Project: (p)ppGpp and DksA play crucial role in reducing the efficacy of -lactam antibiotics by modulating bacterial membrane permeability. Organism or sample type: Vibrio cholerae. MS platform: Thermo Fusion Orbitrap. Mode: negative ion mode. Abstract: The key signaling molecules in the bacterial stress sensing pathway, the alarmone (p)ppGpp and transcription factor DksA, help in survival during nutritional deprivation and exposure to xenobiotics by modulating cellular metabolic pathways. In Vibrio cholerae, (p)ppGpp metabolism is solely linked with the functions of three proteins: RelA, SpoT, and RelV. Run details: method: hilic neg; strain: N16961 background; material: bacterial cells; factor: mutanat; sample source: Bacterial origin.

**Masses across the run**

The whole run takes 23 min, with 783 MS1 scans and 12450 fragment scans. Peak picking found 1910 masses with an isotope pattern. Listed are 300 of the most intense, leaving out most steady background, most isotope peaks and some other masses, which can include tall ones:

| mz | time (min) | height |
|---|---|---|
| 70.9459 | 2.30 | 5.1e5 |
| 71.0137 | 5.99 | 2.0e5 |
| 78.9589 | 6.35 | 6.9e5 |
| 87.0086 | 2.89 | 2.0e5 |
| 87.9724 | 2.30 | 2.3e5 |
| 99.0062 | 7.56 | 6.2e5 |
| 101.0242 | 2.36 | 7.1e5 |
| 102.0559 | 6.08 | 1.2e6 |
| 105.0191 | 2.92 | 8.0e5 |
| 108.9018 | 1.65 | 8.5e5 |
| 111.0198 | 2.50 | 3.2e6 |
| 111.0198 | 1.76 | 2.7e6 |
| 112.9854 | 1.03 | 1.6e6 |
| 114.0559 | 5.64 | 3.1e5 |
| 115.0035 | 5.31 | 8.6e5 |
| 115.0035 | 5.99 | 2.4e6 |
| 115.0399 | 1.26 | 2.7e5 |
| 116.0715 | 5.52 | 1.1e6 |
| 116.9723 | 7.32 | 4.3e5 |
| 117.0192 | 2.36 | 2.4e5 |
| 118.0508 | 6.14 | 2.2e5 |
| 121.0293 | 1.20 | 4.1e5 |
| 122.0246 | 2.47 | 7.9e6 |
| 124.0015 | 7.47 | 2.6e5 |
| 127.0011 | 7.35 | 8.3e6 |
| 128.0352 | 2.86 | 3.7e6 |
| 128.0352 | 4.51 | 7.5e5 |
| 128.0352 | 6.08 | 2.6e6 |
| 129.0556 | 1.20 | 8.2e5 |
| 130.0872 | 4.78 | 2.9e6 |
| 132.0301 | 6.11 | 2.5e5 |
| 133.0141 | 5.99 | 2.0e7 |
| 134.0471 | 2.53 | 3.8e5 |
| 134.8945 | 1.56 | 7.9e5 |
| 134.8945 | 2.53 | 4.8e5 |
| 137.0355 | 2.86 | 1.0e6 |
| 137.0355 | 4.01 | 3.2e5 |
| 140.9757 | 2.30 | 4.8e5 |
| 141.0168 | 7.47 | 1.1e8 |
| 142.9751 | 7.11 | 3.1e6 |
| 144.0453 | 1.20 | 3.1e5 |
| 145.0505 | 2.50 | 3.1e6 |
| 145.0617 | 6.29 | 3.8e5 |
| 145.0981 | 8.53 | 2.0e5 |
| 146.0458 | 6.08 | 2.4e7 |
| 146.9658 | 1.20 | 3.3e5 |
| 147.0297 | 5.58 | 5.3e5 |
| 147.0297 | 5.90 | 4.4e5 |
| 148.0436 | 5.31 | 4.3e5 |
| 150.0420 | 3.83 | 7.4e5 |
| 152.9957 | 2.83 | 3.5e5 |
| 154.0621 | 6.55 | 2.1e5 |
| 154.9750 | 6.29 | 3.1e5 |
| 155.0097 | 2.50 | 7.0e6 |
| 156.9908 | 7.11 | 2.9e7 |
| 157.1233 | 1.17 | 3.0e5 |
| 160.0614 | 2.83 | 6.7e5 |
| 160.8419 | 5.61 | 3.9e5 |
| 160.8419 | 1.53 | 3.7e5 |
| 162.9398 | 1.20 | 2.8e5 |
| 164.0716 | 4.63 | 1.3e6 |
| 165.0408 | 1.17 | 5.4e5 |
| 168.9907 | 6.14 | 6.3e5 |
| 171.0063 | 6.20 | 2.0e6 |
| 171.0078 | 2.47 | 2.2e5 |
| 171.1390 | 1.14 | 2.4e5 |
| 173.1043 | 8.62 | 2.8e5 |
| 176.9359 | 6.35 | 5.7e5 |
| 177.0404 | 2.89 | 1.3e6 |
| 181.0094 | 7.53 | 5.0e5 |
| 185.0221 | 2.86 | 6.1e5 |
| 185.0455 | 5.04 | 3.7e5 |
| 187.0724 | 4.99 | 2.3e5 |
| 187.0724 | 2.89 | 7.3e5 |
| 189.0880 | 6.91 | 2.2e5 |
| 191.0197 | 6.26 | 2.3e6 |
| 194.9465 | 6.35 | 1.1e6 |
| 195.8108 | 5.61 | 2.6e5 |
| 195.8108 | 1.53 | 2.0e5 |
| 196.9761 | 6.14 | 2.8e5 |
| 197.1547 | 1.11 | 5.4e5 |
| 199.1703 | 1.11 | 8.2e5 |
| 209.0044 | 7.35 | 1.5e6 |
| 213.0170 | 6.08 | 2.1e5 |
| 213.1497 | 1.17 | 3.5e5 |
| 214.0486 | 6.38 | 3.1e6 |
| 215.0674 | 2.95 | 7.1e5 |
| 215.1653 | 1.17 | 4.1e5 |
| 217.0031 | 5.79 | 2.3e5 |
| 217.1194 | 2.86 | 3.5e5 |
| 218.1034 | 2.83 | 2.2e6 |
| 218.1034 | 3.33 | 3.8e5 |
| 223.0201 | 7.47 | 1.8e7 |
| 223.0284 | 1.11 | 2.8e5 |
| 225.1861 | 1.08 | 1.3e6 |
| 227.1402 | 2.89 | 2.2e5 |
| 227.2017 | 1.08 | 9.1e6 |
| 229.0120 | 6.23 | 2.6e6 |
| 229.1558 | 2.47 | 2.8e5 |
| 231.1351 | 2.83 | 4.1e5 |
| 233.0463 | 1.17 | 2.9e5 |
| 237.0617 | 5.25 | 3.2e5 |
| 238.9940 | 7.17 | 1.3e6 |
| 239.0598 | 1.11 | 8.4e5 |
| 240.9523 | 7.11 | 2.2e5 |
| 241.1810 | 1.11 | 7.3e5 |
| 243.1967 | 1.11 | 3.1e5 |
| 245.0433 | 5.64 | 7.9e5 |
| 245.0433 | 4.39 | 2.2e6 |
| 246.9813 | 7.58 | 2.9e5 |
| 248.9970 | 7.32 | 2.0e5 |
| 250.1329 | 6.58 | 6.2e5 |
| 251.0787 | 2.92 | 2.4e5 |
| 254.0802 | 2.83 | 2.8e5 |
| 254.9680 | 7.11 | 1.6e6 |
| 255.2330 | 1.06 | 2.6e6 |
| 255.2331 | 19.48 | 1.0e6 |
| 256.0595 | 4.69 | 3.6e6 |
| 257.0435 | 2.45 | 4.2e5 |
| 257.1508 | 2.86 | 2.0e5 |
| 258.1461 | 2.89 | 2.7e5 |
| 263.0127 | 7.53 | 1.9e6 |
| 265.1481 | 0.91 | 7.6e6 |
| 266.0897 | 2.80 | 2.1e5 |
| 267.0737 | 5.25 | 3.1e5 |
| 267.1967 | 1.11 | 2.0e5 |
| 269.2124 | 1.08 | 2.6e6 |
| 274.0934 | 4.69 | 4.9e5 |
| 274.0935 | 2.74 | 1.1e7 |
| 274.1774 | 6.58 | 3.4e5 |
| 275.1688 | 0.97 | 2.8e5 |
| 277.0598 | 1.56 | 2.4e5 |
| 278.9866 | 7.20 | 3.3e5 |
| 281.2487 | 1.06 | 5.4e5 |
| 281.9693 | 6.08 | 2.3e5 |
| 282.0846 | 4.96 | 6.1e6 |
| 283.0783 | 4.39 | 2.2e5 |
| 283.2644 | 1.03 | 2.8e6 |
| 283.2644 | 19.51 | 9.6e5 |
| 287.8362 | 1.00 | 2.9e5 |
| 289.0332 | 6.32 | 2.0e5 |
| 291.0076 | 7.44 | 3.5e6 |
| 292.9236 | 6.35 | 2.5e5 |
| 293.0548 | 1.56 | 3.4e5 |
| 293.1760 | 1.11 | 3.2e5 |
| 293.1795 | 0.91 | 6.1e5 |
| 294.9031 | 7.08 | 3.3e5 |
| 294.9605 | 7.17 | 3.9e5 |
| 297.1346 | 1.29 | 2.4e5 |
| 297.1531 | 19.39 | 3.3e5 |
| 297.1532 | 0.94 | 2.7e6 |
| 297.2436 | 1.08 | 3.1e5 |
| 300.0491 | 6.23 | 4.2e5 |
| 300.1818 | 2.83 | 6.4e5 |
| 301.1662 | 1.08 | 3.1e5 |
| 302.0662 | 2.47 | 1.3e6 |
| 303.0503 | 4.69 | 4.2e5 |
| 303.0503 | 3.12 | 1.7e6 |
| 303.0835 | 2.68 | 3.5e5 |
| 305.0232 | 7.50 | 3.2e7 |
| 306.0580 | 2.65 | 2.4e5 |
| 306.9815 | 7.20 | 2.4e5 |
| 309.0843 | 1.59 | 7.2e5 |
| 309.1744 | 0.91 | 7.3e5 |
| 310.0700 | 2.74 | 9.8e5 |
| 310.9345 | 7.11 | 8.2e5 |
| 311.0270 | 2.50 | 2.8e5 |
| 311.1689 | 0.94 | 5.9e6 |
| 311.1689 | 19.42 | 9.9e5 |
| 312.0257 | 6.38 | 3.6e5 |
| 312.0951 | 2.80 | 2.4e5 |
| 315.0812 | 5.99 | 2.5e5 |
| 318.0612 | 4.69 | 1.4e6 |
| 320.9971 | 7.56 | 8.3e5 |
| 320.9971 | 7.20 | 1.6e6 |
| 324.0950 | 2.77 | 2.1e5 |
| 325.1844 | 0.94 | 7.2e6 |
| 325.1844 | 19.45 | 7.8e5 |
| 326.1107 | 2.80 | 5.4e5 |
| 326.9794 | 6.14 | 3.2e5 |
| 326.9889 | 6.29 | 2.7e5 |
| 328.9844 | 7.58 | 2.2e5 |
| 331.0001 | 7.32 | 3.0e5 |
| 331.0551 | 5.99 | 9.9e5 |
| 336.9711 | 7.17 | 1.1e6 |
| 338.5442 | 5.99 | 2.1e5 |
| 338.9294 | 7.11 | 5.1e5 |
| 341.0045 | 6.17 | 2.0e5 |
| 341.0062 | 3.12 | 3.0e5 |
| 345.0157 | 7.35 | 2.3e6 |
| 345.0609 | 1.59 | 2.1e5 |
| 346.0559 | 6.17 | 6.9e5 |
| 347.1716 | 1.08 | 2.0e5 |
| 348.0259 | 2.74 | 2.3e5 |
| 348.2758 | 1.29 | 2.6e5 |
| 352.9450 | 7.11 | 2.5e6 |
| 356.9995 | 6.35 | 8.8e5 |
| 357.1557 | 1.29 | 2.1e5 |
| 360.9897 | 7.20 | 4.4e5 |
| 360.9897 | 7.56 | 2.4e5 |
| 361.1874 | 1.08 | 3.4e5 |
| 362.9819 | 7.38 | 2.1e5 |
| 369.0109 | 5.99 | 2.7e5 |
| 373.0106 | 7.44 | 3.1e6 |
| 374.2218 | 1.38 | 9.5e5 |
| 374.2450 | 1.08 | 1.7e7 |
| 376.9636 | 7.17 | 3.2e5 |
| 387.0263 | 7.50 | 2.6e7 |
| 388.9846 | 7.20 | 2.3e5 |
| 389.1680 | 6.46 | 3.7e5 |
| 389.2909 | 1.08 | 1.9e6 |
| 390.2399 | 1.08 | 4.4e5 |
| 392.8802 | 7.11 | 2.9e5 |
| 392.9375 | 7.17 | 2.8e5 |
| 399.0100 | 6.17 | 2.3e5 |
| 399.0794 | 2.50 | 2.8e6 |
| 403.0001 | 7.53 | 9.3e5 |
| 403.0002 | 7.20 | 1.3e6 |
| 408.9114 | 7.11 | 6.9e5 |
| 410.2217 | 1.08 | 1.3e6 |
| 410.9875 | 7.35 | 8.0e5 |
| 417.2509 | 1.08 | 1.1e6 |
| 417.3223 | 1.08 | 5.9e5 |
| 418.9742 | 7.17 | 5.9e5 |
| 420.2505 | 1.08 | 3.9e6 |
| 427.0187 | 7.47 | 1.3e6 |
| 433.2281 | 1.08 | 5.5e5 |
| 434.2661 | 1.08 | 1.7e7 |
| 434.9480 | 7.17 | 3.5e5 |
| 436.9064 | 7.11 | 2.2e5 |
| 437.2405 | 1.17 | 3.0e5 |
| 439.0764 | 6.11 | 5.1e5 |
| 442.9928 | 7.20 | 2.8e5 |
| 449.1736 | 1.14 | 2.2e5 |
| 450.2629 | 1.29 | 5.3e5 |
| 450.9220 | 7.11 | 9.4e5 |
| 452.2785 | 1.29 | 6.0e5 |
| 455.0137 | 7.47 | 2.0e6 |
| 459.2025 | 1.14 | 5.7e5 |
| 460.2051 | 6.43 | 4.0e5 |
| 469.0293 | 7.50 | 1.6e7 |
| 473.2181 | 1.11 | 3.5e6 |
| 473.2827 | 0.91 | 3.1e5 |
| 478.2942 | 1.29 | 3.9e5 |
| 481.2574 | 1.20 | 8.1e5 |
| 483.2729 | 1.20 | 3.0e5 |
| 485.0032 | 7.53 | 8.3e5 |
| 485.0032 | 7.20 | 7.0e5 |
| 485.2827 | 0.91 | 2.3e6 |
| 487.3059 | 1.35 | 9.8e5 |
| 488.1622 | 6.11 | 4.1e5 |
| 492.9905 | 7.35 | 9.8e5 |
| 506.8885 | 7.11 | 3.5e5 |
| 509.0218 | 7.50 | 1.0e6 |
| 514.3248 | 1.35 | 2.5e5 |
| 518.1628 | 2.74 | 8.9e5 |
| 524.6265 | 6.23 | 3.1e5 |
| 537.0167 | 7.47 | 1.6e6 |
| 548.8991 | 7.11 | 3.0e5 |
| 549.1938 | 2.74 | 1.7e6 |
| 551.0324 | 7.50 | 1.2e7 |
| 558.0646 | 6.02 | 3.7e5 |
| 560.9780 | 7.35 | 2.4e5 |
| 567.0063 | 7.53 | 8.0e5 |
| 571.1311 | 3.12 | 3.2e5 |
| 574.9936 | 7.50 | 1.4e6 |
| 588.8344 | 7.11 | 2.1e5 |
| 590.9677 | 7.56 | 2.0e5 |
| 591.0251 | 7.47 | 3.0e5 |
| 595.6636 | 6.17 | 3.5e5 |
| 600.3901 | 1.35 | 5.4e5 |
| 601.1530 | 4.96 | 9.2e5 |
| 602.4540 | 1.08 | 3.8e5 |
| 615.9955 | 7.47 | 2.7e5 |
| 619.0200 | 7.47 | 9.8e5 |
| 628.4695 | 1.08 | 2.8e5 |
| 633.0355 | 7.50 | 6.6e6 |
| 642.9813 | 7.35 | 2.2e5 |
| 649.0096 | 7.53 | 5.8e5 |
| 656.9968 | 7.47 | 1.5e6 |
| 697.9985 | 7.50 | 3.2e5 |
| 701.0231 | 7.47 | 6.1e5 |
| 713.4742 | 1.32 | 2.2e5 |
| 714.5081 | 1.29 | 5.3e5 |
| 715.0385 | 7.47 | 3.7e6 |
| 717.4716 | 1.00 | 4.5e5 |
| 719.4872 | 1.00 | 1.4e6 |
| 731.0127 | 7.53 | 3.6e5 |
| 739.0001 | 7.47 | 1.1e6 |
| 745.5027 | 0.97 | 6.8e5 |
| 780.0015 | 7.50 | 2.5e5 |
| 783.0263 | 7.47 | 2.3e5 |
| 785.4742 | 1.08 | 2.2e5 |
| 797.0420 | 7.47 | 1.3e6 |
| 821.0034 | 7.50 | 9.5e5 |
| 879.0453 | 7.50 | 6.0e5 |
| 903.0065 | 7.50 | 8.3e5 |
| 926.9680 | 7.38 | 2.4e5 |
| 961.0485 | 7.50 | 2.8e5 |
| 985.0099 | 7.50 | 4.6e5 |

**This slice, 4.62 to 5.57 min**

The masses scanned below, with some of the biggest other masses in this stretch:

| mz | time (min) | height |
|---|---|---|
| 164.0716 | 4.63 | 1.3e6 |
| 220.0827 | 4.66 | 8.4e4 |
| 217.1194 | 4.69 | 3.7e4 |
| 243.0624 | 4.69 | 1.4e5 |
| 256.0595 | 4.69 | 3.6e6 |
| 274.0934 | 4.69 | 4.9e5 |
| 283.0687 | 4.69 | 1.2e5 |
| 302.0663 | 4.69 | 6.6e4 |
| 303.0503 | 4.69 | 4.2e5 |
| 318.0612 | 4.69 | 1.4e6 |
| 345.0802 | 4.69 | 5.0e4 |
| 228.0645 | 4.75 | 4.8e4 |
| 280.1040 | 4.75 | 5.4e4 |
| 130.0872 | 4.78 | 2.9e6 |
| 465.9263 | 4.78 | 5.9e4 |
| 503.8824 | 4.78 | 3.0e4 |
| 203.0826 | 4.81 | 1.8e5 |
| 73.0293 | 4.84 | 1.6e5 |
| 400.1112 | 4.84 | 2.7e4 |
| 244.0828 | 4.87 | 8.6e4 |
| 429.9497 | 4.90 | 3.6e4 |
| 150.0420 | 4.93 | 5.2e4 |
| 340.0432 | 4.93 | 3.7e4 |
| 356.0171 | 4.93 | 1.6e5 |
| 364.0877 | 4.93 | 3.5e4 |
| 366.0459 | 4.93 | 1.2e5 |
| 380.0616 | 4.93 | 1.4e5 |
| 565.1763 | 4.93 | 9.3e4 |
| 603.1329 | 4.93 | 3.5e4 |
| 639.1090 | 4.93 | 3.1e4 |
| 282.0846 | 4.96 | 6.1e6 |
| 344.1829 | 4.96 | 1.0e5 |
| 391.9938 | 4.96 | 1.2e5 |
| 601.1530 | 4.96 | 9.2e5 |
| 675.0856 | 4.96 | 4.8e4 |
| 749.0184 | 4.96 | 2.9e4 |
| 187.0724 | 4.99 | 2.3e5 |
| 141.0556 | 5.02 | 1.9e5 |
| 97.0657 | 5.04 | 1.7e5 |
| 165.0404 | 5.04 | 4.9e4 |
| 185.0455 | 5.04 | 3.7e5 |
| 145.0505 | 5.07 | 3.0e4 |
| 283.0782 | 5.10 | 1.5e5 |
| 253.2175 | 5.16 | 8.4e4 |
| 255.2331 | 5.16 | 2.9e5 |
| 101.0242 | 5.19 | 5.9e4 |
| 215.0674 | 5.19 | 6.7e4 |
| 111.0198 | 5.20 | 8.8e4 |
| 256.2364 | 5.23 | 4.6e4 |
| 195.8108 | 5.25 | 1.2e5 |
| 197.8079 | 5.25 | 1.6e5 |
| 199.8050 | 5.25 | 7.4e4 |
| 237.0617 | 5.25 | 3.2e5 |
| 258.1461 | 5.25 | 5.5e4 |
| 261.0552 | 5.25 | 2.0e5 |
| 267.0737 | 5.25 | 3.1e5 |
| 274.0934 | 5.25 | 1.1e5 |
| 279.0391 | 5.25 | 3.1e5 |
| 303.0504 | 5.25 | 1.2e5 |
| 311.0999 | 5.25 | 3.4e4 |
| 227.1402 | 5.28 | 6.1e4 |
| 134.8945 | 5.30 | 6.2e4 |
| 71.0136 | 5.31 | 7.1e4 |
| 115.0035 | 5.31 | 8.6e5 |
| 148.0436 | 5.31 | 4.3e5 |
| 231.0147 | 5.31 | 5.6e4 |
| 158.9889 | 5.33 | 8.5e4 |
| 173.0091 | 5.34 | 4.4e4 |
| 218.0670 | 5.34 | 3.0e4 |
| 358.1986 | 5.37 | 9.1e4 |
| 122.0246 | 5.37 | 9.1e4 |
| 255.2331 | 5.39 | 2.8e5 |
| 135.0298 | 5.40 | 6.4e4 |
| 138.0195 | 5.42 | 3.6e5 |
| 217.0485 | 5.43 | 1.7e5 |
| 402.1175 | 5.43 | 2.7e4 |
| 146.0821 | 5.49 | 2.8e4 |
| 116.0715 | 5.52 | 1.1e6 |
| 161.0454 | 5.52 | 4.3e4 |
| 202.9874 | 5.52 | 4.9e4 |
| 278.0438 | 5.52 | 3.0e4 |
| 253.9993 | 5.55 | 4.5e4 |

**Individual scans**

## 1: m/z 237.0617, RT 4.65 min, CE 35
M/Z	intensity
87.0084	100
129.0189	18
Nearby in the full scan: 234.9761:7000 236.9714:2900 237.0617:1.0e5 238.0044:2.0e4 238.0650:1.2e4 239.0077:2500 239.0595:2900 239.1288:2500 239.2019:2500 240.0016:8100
Ion formula C8H13O8-; adduct and structure open. Confidence 1.00.
Peak formulas, by exact mass:
87.0084: C3H3O3-
129.0189: C5H5O4-

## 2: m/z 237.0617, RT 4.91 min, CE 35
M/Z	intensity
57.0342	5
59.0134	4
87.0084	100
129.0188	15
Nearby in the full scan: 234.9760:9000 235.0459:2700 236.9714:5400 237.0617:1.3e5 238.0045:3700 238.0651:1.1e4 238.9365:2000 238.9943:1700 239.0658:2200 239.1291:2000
Ion formula C8H13O8-; adduct and structure open. Confidence 1.00.
Peak formulas, by exact mass:
57.0342: C3H5O-
59.0134: C2H3O2-
87.0084: C3H3O3-
129.0188: C5H5O4-

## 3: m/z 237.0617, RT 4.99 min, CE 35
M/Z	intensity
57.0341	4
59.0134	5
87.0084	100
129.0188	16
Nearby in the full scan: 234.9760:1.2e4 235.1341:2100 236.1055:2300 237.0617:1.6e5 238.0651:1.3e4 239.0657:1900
Ion formula C8H13O8-; adduct and structure open. Confidence 0.99.
Peak formulas, by exact mass:
57.0341: C3H5O-
59.0134: C2H3O2-
87.0084: C3H3O3-
129.0188: C5H5O4-
Chance of each structure for C8H14O8 [M-H]-:
0.31 3-Deoxy-manno-oct-2-ulosonic acid, O=C(O)C1(O)CC(O)C(O)C(C(O)CO)O1
0.25 O=C(O)C(=O)CC(O)C(O)C(O)C(O)CO
0.44 not listed

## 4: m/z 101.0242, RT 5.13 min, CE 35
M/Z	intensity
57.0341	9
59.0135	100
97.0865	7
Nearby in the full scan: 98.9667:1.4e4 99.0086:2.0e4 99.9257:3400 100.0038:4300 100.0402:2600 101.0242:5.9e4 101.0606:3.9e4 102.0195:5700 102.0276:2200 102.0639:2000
Ion formula C4H5O3-; adduct and structure open. Confidence 0.97.
Peak formulas, by exact mass:
57.0341: C3H5O-
59.0135: C2H3O2-

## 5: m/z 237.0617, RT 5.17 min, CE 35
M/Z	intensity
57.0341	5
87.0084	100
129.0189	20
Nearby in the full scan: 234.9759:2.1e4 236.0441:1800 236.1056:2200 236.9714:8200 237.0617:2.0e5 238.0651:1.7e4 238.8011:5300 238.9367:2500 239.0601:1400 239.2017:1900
Ion formula C8H13O8-; adduct and structure open. Confidence 1.00.
Peak formulas, by exact mass:
57.0341: C3H5O-
87.0084: C3H3O3-
129.0189: C5H5O4-

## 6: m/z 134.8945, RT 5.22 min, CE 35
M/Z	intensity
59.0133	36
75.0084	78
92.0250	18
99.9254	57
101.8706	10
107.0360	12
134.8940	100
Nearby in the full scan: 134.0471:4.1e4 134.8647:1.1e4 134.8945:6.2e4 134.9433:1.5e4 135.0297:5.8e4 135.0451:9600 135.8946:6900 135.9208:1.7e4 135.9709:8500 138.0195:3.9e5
Unknown. The spectrum may be mixed.

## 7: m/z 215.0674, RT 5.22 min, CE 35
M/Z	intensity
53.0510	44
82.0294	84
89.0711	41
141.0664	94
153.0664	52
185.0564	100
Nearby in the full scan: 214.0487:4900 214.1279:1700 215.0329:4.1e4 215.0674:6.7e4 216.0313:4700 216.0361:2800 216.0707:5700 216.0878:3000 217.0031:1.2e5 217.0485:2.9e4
Ion formula C8H11N2O5-; adduct and structure open. Confidence 1.00. Class: Carboxylic acids and derivatives.
Peak formulas, by exact mass:
82.0294: C4H4NO-
141.0664: C6H9N2O2-
153.0664: C7H9N2O2-
185.0564: C7H9N2O4-

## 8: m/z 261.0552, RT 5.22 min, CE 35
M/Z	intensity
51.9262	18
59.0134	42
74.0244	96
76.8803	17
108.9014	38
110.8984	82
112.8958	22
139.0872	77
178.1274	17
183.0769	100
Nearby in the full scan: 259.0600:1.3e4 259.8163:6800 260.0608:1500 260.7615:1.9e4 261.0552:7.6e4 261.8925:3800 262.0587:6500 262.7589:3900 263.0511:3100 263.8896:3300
Ion C9H13N2O5S-, likely [M-H]- of C9H14N2O5S; structure open. Confidence 0.98. Class: Carboxylic acids and derivatives.
Peak formulas, by exact mass:
59.0134: C2H3O2-
74.0244: C2H4NO2-
139.0872: C7H11N2O-
183.0769: C8H11N2O3-
Chance of each structure for C9H14N2O5S [M-H]-:
0.13 O=C(O)CNC(=O)C1CCSCC(C(=O)O)N1 (in silico)
0.04 O=C(O)C(CS)NC(=O)C1CCCN1C(=O)O (in silico)
0.83 not listed

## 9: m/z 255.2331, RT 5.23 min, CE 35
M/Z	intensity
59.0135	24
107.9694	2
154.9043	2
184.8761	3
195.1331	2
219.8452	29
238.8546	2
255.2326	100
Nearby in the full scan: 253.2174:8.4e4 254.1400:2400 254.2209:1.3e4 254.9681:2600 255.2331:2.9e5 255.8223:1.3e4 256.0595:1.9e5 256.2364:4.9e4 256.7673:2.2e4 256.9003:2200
Ion C16H31O2-, likely [M-H]- of C16H32O2; structure open.

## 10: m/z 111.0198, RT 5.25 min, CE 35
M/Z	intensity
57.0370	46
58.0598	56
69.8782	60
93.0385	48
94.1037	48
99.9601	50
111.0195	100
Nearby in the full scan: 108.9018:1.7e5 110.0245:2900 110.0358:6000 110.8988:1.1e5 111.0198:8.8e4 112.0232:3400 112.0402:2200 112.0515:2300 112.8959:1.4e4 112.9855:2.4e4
Ion formula probably C4H3N2O2-. A better scan would help confirm this. Some main peaks are unassigned, so the spectrum may be mixed. The spectrum may be mixed.

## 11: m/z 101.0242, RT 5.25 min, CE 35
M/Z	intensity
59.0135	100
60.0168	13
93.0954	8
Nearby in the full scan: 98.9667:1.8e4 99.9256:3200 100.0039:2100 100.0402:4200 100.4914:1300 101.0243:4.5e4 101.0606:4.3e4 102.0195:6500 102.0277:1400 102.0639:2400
Ion formula probably C4H5O3-. Confidence 0.89.
Peak formulas, by exact mass:
59.0135: C2H3O2-

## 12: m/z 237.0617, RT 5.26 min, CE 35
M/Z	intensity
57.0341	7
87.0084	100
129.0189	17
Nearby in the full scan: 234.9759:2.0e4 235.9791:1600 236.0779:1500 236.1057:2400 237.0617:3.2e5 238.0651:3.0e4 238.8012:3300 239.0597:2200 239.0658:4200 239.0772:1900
Ion formula C8H13O8-; adduct and structure open. Confidence 1.00.
Peak formulas, by exact mass:
57.0341: C3H5O-
87.0084: C3H3O3-
129.0189: C5H5O4-

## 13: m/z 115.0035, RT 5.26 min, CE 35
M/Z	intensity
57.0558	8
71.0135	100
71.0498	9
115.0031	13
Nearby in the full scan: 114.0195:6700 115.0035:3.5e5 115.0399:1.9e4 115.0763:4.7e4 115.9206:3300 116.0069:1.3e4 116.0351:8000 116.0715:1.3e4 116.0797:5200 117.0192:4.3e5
Ion C4H3O4-, likely [M-H]- of C4H4O4; structure open. Confidence 0.87.
Peak formulas, by exact mass:
71.0135: C3H3O2-
115.0031: precursor
Chance of each structure for C4H4O4 [M-H]-:
0.32 Fumaric acid, O=C(O)C=CC(=O)O
0.06 2-oxooxetane-3-carboxylic acid, O=C(O)C1COC1=O
0.04 2-methyl-3-oxooxirane-2-carboxylic acid, CC1(C(=O)O)OC1=O
0.58 not listed

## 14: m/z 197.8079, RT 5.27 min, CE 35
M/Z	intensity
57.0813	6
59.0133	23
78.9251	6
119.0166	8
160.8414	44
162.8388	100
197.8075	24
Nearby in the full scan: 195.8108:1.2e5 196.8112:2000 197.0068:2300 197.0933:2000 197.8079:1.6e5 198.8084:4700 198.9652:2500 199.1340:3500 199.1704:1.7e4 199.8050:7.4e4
Likely inorganic or metal-containing ion. Confidence 0.80.

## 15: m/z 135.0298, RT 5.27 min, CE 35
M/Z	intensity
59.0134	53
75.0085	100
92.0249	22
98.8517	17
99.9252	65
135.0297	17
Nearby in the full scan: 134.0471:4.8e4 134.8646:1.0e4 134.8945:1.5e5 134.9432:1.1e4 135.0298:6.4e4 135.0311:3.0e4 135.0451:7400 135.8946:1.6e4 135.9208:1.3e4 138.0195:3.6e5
Ion formula probably C4H7O5-. Confidence 0.81. The spectrum may be mixed.
Peak formulas, by exact mass:
59.0134: C2H3O2-
75.0085: C2H3O3-
135.0297: precursor

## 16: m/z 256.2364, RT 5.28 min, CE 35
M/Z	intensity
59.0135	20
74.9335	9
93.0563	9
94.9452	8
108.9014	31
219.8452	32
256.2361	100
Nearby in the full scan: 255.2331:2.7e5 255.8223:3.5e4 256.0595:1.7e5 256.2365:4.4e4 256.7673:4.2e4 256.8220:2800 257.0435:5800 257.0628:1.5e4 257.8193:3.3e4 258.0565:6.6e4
Ion formula C16H31O2-; adduct and structure open. What was isolated is the M+1 isotope of that ion. The spectrum may be mixed.

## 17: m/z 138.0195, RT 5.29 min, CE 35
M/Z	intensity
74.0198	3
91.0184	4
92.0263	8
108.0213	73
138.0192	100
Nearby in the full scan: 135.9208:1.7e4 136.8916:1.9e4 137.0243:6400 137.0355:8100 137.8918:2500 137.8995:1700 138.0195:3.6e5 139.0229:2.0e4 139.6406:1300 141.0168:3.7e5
Ion C6H4NO3-, likely [M-H]- of C6H5NO3; structure open.

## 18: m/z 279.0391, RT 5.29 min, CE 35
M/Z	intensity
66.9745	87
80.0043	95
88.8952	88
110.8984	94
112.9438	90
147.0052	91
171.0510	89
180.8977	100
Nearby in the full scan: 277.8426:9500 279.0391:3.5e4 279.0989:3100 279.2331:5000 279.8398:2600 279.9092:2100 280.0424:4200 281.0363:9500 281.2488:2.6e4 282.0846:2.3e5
Likely inorganic or metal-containing ion. Confidence 0.65.

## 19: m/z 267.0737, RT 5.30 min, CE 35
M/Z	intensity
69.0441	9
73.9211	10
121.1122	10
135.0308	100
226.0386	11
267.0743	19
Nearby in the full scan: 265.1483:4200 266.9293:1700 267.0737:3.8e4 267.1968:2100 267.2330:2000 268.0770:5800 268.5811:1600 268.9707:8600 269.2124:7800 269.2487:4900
Ion C10H11N4O5-, likely [M-H]- of C10H12N4O5; structure open. Confidence 0.84.
Peak formulas, by exact mass:
135.0308: C5H3N4O-
267.0743: precursor
Chance of each structure for C10H12N4O5 [M-H]-:
0.32 Inosine, O=c1nc[nH]c2c1ncn2C1OC(CO)C(O)C1O
0.15 Allopurinol riboside, OCC1OC(n2ncc3c(O)ncnc32)C(O)C1O
0.03 O=c1ncn(C2OC(CO)C(O)C2O)c2nc[nH]c12
0.50 not listed

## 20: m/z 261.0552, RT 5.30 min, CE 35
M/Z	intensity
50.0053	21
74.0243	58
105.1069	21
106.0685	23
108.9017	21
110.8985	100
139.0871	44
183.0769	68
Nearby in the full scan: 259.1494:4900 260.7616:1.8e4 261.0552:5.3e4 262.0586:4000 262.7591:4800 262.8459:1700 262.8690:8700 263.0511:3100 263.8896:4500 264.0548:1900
Ion C9H13N2O5S-, likely [M-H]- of C9H14N2O5S; structure open.

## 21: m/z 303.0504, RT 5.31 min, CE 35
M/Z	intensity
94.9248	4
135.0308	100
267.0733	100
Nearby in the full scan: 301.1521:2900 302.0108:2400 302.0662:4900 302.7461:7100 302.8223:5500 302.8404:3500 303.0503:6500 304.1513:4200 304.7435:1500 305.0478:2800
Comes out with scan 19, and the two masses fit one molecule, C10H12N4O5, as [M-H]- there and [M+Cl]- here. So this ion is probably C10H12ClN4O5-.
Peak formulas, by exact mass:
135.0308: C5H3N4O-
267.0733: C10H11N4O5-

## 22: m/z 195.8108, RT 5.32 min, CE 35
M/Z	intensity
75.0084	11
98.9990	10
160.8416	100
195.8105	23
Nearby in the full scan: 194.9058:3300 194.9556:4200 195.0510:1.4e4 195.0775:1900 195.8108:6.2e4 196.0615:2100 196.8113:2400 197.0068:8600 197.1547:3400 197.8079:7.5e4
Likely inorganic or metal-containing ion. A better scan would help confirm this. Confidence 0.78.

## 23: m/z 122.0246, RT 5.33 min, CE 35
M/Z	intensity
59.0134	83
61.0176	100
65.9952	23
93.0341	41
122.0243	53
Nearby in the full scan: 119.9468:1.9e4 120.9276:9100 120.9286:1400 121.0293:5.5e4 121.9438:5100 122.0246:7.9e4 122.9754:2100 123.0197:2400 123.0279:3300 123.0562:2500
Ion formula probably C6H4NO2-. A better scan would help confirm this.

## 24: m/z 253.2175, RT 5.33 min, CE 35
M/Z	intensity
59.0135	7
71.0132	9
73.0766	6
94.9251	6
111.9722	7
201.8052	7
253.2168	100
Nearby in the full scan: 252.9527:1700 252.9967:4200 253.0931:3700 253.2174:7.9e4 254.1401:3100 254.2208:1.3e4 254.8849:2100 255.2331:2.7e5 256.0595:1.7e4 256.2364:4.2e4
Ion formula probably C16H29O2-.

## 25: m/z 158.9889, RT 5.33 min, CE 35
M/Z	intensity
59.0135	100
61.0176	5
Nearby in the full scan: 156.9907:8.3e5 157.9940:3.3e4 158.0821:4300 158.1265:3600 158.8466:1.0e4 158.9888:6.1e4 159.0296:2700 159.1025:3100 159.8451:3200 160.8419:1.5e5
Tentative formulas, best first: C3H8ClO3S-, score 0.10.

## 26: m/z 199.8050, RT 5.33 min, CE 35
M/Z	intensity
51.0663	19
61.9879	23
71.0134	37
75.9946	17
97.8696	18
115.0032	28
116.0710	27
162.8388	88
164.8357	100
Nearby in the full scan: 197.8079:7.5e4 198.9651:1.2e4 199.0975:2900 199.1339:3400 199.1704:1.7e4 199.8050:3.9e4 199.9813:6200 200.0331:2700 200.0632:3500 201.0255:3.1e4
Not annotated. The spectrum may be mixed.

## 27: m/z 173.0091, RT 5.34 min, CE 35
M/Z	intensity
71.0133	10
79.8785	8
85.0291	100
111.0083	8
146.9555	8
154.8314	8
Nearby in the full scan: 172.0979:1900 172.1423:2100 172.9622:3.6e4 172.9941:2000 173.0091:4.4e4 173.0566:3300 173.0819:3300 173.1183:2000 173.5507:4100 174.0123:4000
Ion formula C6H5O6-; adduct and structure open. Confidence 1.00.
Peak formulas, by exact mass:
71.0133: C3H3O2-
85.0291: C4H5O2-
111.0083: C5H3O3-

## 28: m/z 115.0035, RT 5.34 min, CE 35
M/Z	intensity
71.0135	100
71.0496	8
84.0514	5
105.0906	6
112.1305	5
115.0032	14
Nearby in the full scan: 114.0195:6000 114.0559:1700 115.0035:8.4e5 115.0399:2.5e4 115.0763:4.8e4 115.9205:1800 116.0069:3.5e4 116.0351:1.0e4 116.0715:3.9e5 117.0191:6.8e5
Ion C4H3O4-, likely [M-H]- of C4H4O4; structure open. Confidence 0.95.
Peak formulas, by exact mass:
71.0135: C3H3O2-
115.0032: precursor
Chance of each structure for C4H4O4 [M-H]-:
0.13 Fumaric acid, O=C(O)C=CC(=O)O
0.04 3-hydroxy-4-oxobut-2-enoic acid, O=CC(O)=CC(=O)O
0.83 not listed

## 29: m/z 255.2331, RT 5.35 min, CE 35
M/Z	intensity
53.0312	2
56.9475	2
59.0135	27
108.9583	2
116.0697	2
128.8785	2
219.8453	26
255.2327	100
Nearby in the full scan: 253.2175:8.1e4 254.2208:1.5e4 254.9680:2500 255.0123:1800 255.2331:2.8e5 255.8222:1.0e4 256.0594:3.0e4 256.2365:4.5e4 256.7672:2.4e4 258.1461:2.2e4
Ion formula C16H31O2-; adduct and structure open. Confidence 0.99.
Peak formulas, by exact mass:
59.0135: C2H3O2-
255.2327: precursor
Chance of each structure for C16H32O2 [M-H]-:
0.14 Tetradecyl acetate, CCCCCCCCCCCCCCOC(C)=O
0.05 tetradecan-2-yl acetate, CCCCCCCCCCCCC(C)OC(C)=O
0.81 not listed

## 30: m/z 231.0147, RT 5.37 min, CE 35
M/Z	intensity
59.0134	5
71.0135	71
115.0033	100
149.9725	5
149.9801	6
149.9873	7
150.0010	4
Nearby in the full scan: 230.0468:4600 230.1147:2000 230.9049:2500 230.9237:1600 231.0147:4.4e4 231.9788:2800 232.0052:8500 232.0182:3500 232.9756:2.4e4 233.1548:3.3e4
Appears at about the same time as scan 13, and the two masses fit one molecule, C4H4O4, as [M-H]- there and [2M-H]- here. The ion is then C8H7O8-.
Peak formulas, by exact mass:
59.0134: C2H3O2-
71.0135: C3H3O2-
115.0033: C4H3O4-

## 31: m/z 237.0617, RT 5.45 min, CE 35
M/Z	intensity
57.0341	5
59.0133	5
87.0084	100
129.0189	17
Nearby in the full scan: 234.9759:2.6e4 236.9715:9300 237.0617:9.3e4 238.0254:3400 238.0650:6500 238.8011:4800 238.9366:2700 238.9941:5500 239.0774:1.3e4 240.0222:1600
Ion formula C8H13O8-; adduct and structure open. Confidence 1.00.
Peak formulas, by exact mass:
57.0341: C3H5O-
59.0133: C2H3O2-
87.0084: C3H3O3-
129.0189: C5H5O4-

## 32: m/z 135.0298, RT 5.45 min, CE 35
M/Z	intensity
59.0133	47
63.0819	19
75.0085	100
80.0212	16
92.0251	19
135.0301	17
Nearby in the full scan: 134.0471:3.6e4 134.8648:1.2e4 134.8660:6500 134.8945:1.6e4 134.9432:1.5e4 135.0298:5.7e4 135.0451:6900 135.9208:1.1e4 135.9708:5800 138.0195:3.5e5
Ion formula C4H7O5-; adduct and structure open. Confidence 1.00. Class: Organooxygen compounds. Possibly formed in the source.
Peak formulas, by exact mass:
59.0133: C2H3O2-
75.0085: C2H3O3-
135.0301: precursor

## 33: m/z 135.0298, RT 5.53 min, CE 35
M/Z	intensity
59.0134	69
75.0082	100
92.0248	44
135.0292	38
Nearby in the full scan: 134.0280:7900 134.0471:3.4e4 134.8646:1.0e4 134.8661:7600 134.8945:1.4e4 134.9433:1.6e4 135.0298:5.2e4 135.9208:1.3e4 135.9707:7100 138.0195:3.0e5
Ion formula C4H7O5-; adduct and structure open. Confidence 0.91.
Peak formulas, by exact mass:
59.0134: C2H3O2-
75.0082: C2H3O3-
135.0292: precursor

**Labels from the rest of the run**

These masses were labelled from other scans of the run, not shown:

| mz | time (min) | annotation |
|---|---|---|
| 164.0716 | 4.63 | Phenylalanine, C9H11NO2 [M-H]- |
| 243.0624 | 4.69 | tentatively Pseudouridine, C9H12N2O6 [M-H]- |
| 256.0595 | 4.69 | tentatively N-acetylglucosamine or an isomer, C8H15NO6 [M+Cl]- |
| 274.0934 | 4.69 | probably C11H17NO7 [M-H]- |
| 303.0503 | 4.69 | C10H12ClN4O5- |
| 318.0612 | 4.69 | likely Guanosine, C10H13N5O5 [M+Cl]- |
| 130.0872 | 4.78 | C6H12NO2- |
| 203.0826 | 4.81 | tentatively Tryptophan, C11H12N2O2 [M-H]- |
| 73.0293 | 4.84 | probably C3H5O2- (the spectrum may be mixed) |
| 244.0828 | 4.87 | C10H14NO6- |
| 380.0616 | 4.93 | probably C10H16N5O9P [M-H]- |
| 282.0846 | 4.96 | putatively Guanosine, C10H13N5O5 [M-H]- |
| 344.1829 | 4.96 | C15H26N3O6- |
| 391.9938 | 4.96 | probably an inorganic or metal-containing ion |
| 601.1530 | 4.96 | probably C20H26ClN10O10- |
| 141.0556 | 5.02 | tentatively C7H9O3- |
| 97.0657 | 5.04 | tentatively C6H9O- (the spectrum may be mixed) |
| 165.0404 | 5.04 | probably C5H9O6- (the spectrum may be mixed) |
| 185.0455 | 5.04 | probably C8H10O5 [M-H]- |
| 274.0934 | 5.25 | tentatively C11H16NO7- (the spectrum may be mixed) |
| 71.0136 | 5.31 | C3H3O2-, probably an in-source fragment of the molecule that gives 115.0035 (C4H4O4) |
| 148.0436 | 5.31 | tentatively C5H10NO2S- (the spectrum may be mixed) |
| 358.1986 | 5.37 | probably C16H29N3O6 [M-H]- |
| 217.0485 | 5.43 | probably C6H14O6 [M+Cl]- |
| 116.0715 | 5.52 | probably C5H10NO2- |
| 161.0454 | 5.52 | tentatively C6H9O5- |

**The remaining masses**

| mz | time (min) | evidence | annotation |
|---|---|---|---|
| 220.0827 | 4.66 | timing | probably [M-H]- of the molecule that gives 256.0595 (tentatively N-acetylglucosamine or an isomer) |
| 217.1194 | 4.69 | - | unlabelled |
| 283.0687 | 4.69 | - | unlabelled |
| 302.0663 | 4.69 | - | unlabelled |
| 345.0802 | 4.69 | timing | probably [M+NO3]- of the molecule that gives 318.0612 (likely Guanosine) |
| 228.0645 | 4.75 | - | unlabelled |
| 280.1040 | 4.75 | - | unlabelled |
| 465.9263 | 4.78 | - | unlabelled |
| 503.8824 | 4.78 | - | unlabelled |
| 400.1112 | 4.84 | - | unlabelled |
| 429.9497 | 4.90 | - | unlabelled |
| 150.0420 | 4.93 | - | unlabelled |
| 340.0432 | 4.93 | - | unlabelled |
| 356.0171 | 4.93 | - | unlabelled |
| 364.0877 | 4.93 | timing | probably [M-H+CH3COONa]- of the molecule that gives 282.0846 (putatively Guanosine) |
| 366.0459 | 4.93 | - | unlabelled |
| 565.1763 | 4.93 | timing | probably [2M-H]- of the molecule that gives 282.0846 (putatively Guanosine) |
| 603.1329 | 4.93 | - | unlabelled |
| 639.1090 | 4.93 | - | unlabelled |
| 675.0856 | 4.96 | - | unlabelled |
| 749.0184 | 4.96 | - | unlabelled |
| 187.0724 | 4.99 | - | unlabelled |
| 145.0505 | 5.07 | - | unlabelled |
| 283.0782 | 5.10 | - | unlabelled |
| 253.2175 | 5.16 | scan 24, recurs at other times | tentatively C16H29O2- (perhaps background, or a peak's tail) |
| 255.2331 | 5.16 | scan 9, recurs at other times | probably C16H32O2 [M-H]- (perhaps background, or a peak's tail) |
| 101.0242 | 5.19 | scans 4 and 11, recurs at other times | C4H5O3- (perhaps background, or a peak's tail) |
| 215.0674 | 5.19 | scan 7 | C8H11N2O5- |
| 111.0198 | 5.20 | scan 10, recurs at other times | tentatively C4H3N2O2- (the spectrum may be mixed) (perhaps background, or a peak's tail) |
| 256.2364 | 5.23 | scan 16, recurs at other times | perhaps an isotope peak of C16H31O2- (perhaps background, or a peak's tail) |
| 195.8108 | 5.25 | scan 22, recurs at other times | probably an inorganic or metal-containing ion (perhaps background, or a peak's tail) |
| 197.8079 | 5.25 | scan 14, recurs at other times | probably an inorganic or metal-containing ion (perhaps background, or a peak's tail) |
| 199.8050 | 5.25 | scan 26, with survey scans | probably an isotope peak of 197.8079 |
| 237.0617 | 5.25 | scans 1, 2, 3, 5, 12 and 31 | C8H13O8- |
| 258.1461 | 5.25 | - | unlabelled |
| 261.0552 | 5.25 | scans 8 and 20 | probably C9H14N2O5S [M-H]- |
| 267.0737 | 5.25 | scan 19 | probably C10H12N4O5 [M-H]- |
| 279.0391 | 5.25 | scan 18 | probably an inorganic or metal-containing ion |
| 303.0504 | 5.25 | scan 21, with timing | probably [M+Cl]- of the molecule that gives 267.0737 (C10H12N4O5) |
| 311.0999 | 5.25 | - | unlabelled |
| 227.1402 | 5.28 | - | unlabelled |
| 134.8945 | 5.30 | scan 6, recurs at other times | unlabelled (perhaps background, or a peak's tail) |
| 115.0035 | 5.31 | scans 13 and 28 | probably C4H4O4 [M-H]- |
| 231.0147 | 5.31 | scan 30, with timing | probably [2M-H]- of the molecule that gives 115.0035 (C4H4O4) |
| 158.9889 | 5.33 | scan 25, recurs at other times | unlabelled (perhaps background, or a peak's tail) |
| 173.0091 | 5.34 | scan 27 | C6H5O6- |
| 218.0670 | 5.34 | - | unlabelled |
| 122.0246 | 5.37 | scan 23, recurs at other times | tentatively C6H4NO2- (perhaps background, or a peak's tail) |
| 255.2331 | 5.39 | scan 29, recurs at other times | C16H31O2- (perhaps background, or a peak's tail) |
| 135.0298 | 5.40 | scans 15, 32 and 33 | tentatively C4H7O5- (the spectrum may be mixed) |
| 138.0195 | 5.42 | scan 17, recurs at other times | probably C6H5NO3 [M-H]- (perhaps background, or a peak's tail) |
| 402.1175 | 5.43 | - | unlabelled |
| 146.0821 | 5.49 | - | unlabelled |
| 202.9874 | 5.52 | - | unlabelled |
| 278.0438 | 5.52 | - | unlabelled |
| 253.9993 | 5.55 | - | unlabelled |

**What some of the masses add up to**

- At 4.69 min, 2 masses probably come from one molecule, likely Guanosine (C10H13N5O5): 318.0612 [M+Cl]- and 345.0802 [M+NO3]-.
- At 4.69 min, 2 masses probably come from one molecule, tentatively N-acetylglucosamine or an isomer (C8H15NO6): 256.0595 [M+Cl]- and 220.0827 [M-H]-.
- At 4.96 min, 3 masses probably come from one molecule, putatively Guanosine (C10H13N5O5): 282.0846 [M-H]-, 364.0877 [M-H+CH3COONa]- and 565.1763 [2M-H]-.
- At 5.25 min, 2 masses probably come from one molecule, C10H12N4O5: 267.0737 [M-H]- and 303.0504 [M+Cl]-.
- At 5.31 min, 3 masses probably come from one molecule, C4H4O4: 115.0035 [M-H]-, 231.0147 [2M-H]- and 71.0136 fragment.